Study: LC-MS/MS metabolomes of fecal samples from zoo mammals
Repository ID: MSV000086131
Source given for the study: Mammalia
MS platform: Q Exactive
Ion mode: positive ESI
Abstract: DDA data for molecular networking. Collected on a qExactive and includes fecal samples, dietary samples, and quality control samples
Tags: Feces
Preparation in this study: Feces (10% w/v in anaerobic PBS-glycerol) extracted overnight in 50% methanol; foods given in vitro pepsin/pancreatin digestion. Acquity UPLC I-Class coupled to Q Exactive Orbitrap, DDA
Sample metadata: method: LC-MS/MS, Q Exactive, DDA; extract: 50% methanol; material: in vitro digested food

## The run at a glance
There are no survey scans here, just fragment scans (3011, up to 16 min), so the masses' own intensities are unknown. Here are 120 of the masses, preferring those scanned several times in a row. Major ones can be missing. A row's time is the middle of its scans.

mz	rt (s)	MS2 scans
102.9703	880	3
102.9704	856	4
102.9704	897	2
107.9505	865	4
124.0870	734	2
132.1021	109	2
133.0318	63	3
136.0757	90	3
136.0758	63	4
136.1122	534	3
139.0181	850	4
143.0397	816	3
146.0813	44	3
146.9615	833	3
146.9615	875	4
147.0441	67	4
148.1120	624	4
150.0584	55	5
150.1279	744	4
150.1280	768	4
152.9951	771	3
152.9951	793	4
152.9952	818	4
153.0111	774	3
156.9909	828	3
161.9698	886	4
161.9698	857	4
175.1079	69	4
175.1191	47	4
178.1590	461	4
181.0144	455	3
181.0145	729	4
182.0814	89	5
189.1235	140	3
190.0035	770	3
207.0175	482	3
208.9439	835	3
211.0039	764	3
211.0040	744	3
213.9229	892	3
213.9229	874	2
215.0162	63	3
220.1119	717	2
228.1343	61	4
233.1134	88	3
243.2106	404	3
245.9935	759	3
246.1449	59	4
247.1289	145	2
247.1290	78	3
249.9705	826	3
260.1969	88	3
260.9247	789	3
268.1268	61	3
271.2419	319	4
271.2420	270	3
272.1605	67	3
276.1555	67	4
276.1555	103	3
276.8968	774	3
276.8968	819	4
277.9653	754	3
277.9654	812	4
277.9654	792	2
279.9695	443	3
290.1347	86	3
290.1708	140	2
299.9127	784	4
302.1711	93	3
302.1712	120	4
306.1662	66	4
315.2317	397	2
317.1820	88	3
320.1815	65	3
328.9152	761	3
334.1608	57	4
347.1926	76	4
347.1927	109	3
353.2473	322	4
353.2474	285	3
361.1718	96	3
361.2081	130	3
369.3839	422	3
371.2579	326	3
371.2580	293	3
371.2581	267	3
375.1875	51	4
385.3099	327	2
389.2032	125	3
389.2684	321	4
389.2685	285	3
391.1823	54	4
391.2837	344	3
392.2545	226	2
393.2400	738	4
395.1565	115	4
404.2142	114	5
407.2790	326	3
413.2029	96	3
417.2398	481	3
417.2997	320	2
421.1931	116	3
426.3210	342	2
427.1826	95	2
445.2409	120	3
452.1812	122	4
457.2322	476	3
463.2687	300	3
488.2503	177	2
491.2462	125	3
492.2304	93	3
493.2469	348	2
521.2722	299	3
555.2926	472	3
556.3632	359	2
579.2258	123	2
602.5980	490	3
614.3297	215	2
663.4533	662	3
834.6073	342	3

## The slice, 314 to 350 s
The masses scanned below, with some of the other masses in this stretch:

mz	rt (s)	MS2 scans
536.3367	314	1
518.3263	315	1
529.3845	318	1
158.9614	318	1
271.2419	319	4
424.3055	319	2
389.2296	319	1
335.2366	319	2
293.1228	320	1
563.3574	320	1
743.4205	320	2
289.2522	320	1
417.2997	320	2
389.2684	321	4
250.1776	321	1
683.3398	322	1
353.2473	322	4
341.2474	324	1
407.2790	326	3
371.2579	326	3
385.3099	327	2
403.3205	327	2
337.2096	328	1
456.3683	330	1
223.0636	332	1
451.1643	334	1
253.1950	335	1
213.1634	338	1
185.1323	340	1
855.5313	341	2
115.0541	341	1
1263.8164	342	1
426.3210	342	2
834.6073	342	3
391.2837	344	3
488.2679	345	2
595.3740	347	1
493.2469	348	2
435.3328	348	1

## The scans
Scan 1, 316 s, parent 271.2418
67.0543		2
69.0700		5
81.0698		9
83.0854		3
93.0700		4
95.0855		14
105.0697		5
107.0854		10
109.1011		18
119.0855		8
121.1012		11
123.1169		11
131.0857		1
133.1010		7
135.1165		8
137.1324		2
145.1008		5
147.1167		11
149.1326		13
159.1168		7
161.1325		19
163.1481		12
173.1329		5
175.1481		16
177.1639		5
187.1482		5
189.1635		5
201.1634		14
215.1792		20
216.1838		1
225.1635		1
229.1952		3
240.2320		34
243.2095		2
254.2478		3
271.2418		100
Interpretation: The ion is C20H31+. Confidence 1.00.
Peak assignments:
- 271.2418 C20H31+ precursor
- 229.1952 C17H25+
- 215.1792 C16H23+
- 201.1634 C15H21+
- 189.1635 C14H21+
- 187.1482 C14H19+
- 177.1639 C13H21+
- 175.1481 C13H19+
- 173.1329 C13H17+
- 163.1481 C12H19+
- 161.1325 C12H17+
- 159.1168 C12H15+
- 149.1326 C11H17+
- 147.1167 C11H15+
- 145.1008 C11H13+
- 137.1324 C10H17+
- 135.1165 C10H15+
- 133.1010 C10H13+
- 123.1169 C9H15+
- 121.1012 C9H13+
- 119.0855 C9H11+
- 109.1011 C8H13+
- 107.0854 C8H11+
- 105.0697 C8H9+
- 95.0855 C7H11+
- 93.0700 C7H9+
- 83.0854 C6H11+
- 81.0698 C6H9+
- 69.0700 C5H9+
- 67.0543 C5H7+

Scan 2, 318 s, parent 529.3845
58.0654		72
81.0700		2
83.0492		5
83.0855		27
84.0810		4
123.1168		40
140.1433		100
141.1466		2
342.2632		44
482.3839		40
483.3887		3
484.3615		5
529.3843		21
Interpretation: Likely formula C28H52N2O7 ([M+H]+, ion C28H53N2O7+). Confidence 0.86.
Peak assignments:
- 529.3843 C28H53N2O7+ precursor
- 484.3615 C27H50NO6+
- 342.2632 C19H36NO4+
- 140.1433 C9H18N+
- 123.1168 C9H15+
- 83.0855 C6H11+
- 83.0492 C5H7O+
- 58.0654 C3H8N+

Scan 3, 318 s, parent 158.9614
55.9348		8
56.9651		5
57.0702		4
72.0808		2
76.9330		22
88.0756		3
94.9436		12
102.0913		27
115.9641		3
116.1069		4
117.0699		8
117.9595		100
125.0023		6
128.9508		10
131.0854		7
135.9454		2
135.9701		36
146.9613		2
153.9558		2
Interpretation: Likely salt cluster ion. Confidence 0.80.

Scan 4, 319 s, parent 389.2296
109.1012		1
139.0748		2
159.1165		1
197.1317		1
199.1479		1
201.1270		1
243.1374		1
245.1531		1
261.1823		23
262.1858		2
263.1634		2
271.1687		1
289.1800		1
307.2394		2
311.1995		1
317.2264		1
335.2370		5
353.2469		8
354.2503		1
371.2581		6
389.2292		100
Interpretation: Tentative composition C21H34NaO5+. This ion alone may not settle the call. Confidence 0.53.
Peak assignments:
- 389.2292 C21H34NaO5+ precursor
- 311.1995 C21H27O2+
- 289.1800 C18H25O3+
- 271.1687 C18H23O2+
- 263.1634 C16H23O3+
- 261.1823 C15H26NaO2+
- 245.1531 C16H21O2+
- 201.1270 C14H17O+
- 159.1165 C12H15+
- 139.0748 C8H11O2+
- 109.1012 C8H13+

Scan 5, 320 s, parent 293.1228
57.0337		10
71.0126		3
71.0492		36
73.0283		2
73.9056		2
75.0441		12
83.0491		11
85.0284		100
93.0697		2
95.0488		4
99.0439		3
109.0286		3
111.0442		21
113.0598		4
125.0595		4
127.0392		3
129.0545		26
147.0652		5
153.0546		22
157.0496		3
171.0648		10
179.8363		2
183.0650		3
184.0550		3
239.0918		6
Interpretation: The ion is C12H21O8+. Confidence 1.00.
Peak assignments:
- 239.0918 C12H15O5+
- 171.0648 C8H11O4+
- 153.0546 C8H9O3+
- 147.0652 C6H11O4+
- 129.0545 C6H9O3+
- 125.0595 C7H9O2+
- 111.0442 C6H7O2+
- 85.0284 C4H5O2+
- 83.0491 C5H7O+
- 75.0441 C3H7O2+
- 71.0492 C4H7O+
- 57.0337 C3H5O+

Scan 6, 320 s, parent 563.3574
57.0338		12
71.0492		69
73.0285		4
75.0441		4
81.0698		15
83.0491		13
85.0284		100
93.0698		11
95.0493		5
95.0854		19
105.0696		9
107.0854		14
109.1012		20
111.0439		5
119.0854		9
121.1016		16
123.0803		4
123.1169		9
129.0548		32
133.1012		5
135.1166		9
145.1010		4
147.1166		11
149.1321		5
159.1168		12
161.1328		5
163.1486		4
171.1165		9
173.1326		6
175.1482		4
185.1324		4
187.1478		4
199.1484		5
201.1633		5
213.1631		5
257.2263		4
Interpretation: The ion is C32H51O8+. Confidence 0.97.
Peak assignments:
- 213.1631 C16H21+
- 201.1633 C15H21+
- 199.1484 C15H19+
- 185.1324 C14H17+
- 175.1482 C13H19+
- 173.1326 C13H17+
- 171.1165 C13H15+
- 161.1328 C12H17+
- 159.1168 C12H15+
- 149.1321 C11H17+
- 147.1166 C11H15+
- 145.1010 C11H13+
- 135.1166 C10H15+
- 133.1012 C10H13+
- 129.0548 C6H9O3+
- 123.1169 C9H15+
- 123.0803 C8H11O+
- 121.1016 C9H13+
- 119.0854 C9H11+
- 111.0439 C6H7O2+
- 109.1012 C8H13+
- 107.0854 C8H11+
- 105.0696 C8H9+
- 95.0854 C7H11+
- 95.0493 C6H7O+
- 93.0698 C7H9+
- 85.0284 C4H5O2+
- 83.0491 C5H7O+
- 81.0698 C6H9+
- 71.0492 C4H7O+
- 57.0338 C3H5O+

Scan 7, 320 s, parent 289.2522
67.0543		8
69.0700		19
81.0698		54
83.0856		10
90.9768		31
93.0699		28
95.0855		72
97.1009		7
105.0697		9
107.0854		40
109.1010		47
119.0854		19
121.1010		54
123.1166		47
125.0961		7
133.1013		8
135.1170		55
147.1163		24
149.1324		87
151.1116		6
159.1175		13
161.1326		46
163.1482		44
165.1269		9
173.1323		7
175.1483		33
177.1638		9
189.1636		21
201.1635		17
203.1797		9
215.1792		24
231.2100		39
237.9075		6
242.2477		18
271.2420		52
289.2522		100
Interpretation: Likely formula C20H32O ([M+H]+, ion C20H33O+). Confidence 0.80.
Peak assignments:
- 289.2522 C20H33O+ precursor
- 271.2420 C20H31+
- 231.2100 C17H27+
- 215.1792 C16H23+
- 203.1797 C15H23+
- 201.1635 C15H21+
- 189.1636 C14H21+
- 177.1638 C13H21+
- 175.1483 C13H19+
- 173.1323 C13H17+
- 165.1269 C11H17O+
- 163.1482 C12H19+
- 161.1326 C12H17+
- 159.1175 C12H15+
- 151.1116 C10H15O+
- 149.1324 C11H17+
- 147.1163 C11H15+
- 135.1170 C10H15+
- 133.1013 C10H13+
- 125.0961 C8H13O+
- 123.1166 C9H15+
- 121.1010 C9H13+
- 119.0854 C9H11+
- 109.1010 C8H13+
- 107.0854 C8H11+
- 105.0697 C8H9+
- 97.1009 C7H13+
- 95.0855 C7H11+
- 93.0699 C7H9+
- 83.0856 C6H11+
- 81.0698 C6H9+
- 69.0700 C5H9+
- 67.0543 C5H7+

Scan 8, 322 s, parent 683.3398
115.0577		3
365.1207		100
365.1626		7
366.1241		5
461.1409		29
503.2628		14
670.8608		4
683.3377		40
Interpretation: Tentative composition C36H52NaO11+. Confidence 0.84. Likely class: Prenol lipids.
Peak assignments:
- 683.3377 C36H52NaO11+ precursor
- 461.1409 C21H26NaO10+
- 365.1207 C16H22NaO8+

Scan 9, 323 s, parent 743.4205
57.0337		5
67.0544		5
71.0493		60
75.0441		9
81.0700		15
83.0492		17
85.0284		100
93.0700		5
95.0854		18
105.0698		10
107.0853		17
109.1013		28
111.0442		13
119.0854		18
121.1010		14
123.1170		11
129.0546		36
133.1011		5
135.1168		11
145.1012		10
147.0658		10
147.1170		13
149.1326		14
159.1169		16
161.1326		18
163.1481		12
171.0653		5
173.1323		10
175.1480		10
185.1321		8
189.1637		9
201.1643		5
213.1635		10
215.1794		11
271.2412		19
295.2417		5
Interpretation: The ion is C38H63O14+. Confidence 0.94. Likely class: Prenol lipids.
Peak assignments:
- 295.2417 C22H31+
- 271.2412 C20H31+
- 215.1794 C16H23+
- 213.1635 C16H21+
- 201.1643 C15H21+
- 189.1637 C14H21+
- 185.1321 C14H17+
- 175.1480 C13H19+
- 173.1323 C13H17+
- 171.0653 C8H11O4+
- 163.1481 C12H19+
- 161.1326 C12H17+
- 159.1169 C12H15+
- 149.1326 C11H17+
- 147.1170 C11H15+
- 147.0658 C6H11O4+
- 145.1012 C11H13+
- 135.1168 C10H15+
- 133.1011 C10H13+
- 129.0546 C6H9O3+
- 123.1170 C9H15+
- 121.1010 C9H13+
- 119.0854 C9H11+
- 111.0442 C6H7O2+
- 109.1013 C8H13+
- 107.0853 C8H11+
- 105.0698 C8H9+
- 95.0854 C7H11+
- 93.0700 C7H9+
- 85.0284 C4H5O2+
- 83.0492 C5H7O+
- 81.0700 C6H9+
- 75.0441 C3H7O2+
- 71.0493 C4H7O+
- 67.0544 C5H7+
- 57.0337 C3H5O+

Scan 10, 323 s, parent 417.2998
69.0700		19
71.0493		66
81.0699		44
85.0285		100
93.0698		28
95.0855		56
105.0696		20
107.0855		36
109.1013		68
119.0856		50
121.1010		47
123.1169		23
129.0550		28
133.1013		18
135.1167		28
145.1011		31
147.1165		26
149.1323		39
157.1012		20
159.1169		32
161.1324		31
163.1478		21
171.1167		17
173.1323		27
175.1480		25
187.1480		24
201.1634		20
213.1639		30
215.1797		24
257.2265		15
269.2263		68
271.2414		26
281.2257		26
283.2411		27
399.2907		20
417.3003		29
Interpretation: The ion is C26H41O4+. Confidence 0.99.
Peak assignments:
- 417.3003 C26H41O4+ precursor
- 399.2907 C26H39O3+
- 283.2411 C21H31+
- 281.2257 C21H29+
- 271.2414 C20H31+
- 269.2263 C20H29+
- 257.2265 C19H29+
- 215.1797 C16H23+
- 213.1639 C16H21+
- 201.1634 C15H21+
- 187.1480 C14H19+
- 175.1480 C13H19+
- 173.1323 C13H17+
- 171.1167 C13H15+
- 163.1478 C12H19+
- 161.1324 C12H17+
- 159.1169 C12H15+
- 157.1012 C12H13+
- 149.1323 C11H17+
- 147.1165 C11H15+
- 145.1011 C11H13+
- 135.1167 C10H15+
- 133.1013 C10H13+
- 129.0550 C6H9O3+
- 123.1169 C9H15+
- 121.1010 C9H13+
- 119.0856 C9H11+
- 109.1013 C8H13+
- 107.0855 C8H11+
- 105.0696 C8H9+
- 95.0855 C7H11+
- 93.0698 C7H9+
- 85.0285 C4H5O2+
- 81.0699 C6H9+
- 71.0493 C4H7O+
- 69.0700 C5H9+

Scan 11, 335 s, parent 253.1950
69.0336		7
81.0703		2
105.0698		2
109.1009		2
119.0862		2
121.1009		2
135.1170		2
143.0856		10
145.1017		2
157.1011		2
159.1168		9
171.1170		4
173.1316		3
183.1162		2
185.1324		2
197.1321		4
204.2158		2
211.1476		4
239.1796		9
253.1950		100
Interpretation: The ion is C19H25+. Confidence 0.94.
Peak assignments:
- 253.1950 C19H25+ precursor
- 239.1796 C18H23+
- 211.1476 C16H19+
- 197.1321 C15H17+
- 185.1324 C14H17+
- 183.1162 C14H15+
- 173.1316 C13H17+
- 171.1170 C13H15+
- 159.1168 C12H15+
- 157.1011 C12H13+
- 145.1017 C11H13+
- 143.0856 C11H11+
- 135.1170 C10H15+
- 121.1009 C9H13+
- 119.0862 C9H11+
- 109.1009 C8H13+
- 105.0698 C8H9+
- 81.0703 C6H9+

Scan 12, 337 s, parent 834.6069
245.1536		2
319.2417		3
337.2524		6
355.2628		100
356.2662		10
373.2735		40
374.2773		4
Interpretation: Tentative composition C48H84NO10+. Confidence 0.62.
Peak assignments:
- 373.2735 C24H37O3+
- 355.2628 C24H35O2+
- 337.2524 C24H33O+

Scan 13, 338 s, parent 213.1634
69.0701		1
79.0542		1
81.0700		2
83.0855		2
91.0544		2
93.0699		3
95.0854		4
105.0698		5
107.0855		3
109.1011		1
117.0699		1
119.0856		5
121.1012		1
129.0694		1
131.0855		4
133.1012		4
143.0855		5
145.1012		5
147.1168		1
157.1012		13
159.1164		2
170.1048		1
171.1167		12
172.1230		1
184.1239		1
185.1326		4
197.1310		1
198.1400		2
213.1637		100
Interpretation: The ion is C16H21+. Confidence 1.00.
Peak assignments:
- 213.1637 C16H21+ precursor
- 198.1400 C15H18+•
- 185.1326 C14H17+
- 171.1167 C13H15+
- 159.1164 C12H15+
- 157.1012 C12H13+
- 147.1168 C11H15+
- 145.1012 C11H13+
- 143.0855 C11H11+
- 133.1012 C10H13+
- 131.0855 C10H11+
- 129.0694 C10H9+
- 121.1012 C9H13+
- 119.0856 C9H11+
- 117.0699 C9H9+
- 109.1011 C8H13+
- 107.0855 C8H11+
- 105.0698 C8H9+
- 95.0854 C7H11+
- 93.0699 C7H9+
- 91.0544 C7H7+
- 83.0855 C6H11+
- 81.0700 C6H9+
- 79.0542 C6H7+
- 69.0701 C5H9+

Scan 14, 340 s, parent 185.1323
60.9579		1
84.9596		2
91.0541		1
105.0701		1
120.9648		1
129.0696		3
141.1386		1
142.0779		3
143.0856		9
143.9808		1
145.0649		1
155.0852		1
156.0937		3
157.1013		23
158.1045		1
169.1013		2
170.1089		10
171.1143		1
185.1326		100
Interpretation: The ion is C14H17+. Confidence 1.00.
Peak assignments:
- 185.1326 C14H17+ precursor
- 170.1089 C13H14+•
- 169.1013 C13H13+
- 157.1013 C12H13+
- 156.0937 C12H12+•
- 155.0852 C12H11+
- 143.0856 C11H11+
- 142.0779 C11H10+•
- 129.0696 C10H9+
- 105.0701 C8H9+

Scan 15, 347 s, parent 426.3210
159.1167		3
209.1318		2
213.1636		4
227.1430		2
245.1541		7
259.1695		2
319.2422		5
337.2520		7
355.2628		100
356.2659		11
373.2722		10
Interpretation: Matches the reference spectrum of cholic acid. Formula C24H40O5, ion [M+NH4]+, structure CC(CCC(=O)O)C1CCC2C3C(O)CC4CC(O)CCC4(C)C3CC(O)C12C. Regioisomers cannot be ruled out by MS2. (Lipids and lipid-like molecules > Steroids and steroid derivatives).
Peak assignments:
- 355.2628 C24H35O2+
- 337.2520 C24H33O+
- 213.1636 C16H21+

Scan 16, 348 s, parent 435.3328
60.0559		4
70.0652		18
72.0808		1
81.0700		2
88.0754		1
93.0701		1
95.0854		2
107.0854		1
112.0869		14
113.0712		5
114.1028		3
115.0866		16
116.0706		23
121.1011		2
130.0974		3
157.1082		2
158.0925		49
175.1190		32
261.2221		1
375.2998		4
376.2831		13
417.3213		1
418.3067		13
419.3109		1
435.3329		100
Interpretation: Likely formula C24H42N4O3 ([M+H]+, ion C24H43N4O3+). Confidence 0.98. Likely class: Carboxylic acids and derivatives.
Peak assignments:
- 435.3329 C24H43N4O3+ precursor
- 418.3067 C24H40N3O3+
- 376.2831 C21H36N4O2+•
- 375.2998 C23H39N2O2+
- 175.1190 C6H15N4O2+
- 158.0925 C6H12N3O2+
- 157.1082 C6H13N4O+
- 130.0974 C5H12N3O+
- 121.1011 C9H13+
- 116.0706 C5H10NO2+
- 115.0866 C5H11N2O+
- 114.1028 C5H12N3+
- 113.0712 C5H9N2O+
- 112.0869 C5H10N3+
- 95.0854 C7H11+
- 81.0700 C6H9+
- 70.0652 C4H8N+

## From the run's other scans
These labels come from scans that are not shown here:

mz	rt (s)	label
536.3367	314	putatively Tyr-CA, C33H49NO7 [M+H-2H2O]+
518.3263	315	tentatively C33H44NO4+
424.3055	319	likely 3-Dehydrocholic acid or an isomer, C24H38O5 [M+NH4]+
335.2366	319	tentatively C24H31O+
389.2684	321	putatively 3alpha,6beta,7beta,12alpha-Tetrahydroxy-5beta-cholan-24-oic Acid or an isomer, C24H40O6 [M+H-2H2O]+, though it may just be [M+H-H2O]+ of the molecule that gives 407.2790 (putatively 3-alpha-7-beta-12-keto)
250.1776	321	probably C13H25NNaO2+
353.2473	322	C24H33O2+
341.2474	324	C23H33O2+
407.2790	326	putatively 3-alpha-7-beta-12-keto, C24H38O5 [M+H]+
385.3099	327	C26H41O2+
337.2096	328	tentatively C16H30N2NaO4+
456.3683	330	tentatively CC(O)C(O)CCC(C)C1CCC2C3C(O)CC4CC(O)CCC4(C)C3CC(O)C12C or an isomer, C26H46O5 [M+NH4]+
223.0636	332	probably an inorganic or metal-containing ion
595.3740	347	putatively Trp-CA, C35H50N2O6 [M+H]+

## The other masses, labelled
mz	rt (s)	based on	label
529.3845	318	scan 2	probably C28H52N2O7 [M+H]+
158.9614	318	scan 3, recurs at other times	probably a salt cluster ion (perhaps background, or a peak's tail)
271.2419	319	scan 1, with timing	probably [M+H-H2O]+ of the molecule that gives 289.2522 (C20H32O)
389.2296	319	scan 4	tentatively C21H34NaO5+
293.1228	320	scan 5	C12H21O8+
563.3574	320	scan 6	C32H51O8+
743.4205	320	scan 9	C38H63O14+
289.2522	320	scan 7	probably C20H32O [M+H]+
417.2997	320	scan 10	C26H41O4+
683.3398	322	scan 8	tentatively C36H52NaO11+
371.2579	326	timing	probably [M+H-2H2O]+ of the molecule that gives 407.2790 (putatively 3-alpha-7-beta-12-keto)
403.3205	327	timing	probably [M+H-2H2O]+ of the molecule that gives 456.3683 (C26H46O5)
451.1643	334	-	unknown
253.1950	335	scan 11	C19H25+
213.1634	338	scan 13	C16H21+
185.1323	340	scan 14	C14H17+
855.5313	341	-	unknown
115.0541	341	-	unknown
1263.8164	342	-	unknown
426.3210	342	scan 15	putatively cholic acid, C24H40O5 [M+NH4]+
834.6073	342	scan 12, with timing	probably [2M+NH4]+ of the molecule that gives 426.3210 (putatively cholic acid)
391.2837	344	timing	probably [M+H-H2O]+ of the molecule that gives 426.3210 (putatively cholic acid)
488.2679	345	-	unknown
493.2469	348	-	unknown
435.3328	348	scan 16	probably C24H42N4O3 [M+H]+

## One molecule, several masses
- At 320 s, 2 masses probably come from one molecule, C20H32O: 289.2522 [M+H]+ and 271.2419 [M+H-H2O]+.
- At 326 s, 2 masses probably come from one molecule, putatively 3-alpha-7-beta-12-keto (C24H38O5): 407.2790 [M+H]+ and 371.2579 [M+H-2H2O]+.
- At 330 s, 2 masses probably come from one molecule, tentatively CC(O)C(O)CCC(C)C1CCC2C3C(O)CC4CC(O)CCC4(C)C3CC(O)C12C or an isomer (C26H46O5): 456.3683 [M+NH4]+ and 403.3205 [M+H-2H2O]+.
- At 342 s, 3 masses probably come from one molecule, putatively cholic acid (C24H40O5): 426.3210 [M+NH4]+, 391.2837 [M+H-H2O]+ and 834.6073 [2M+NH4]+.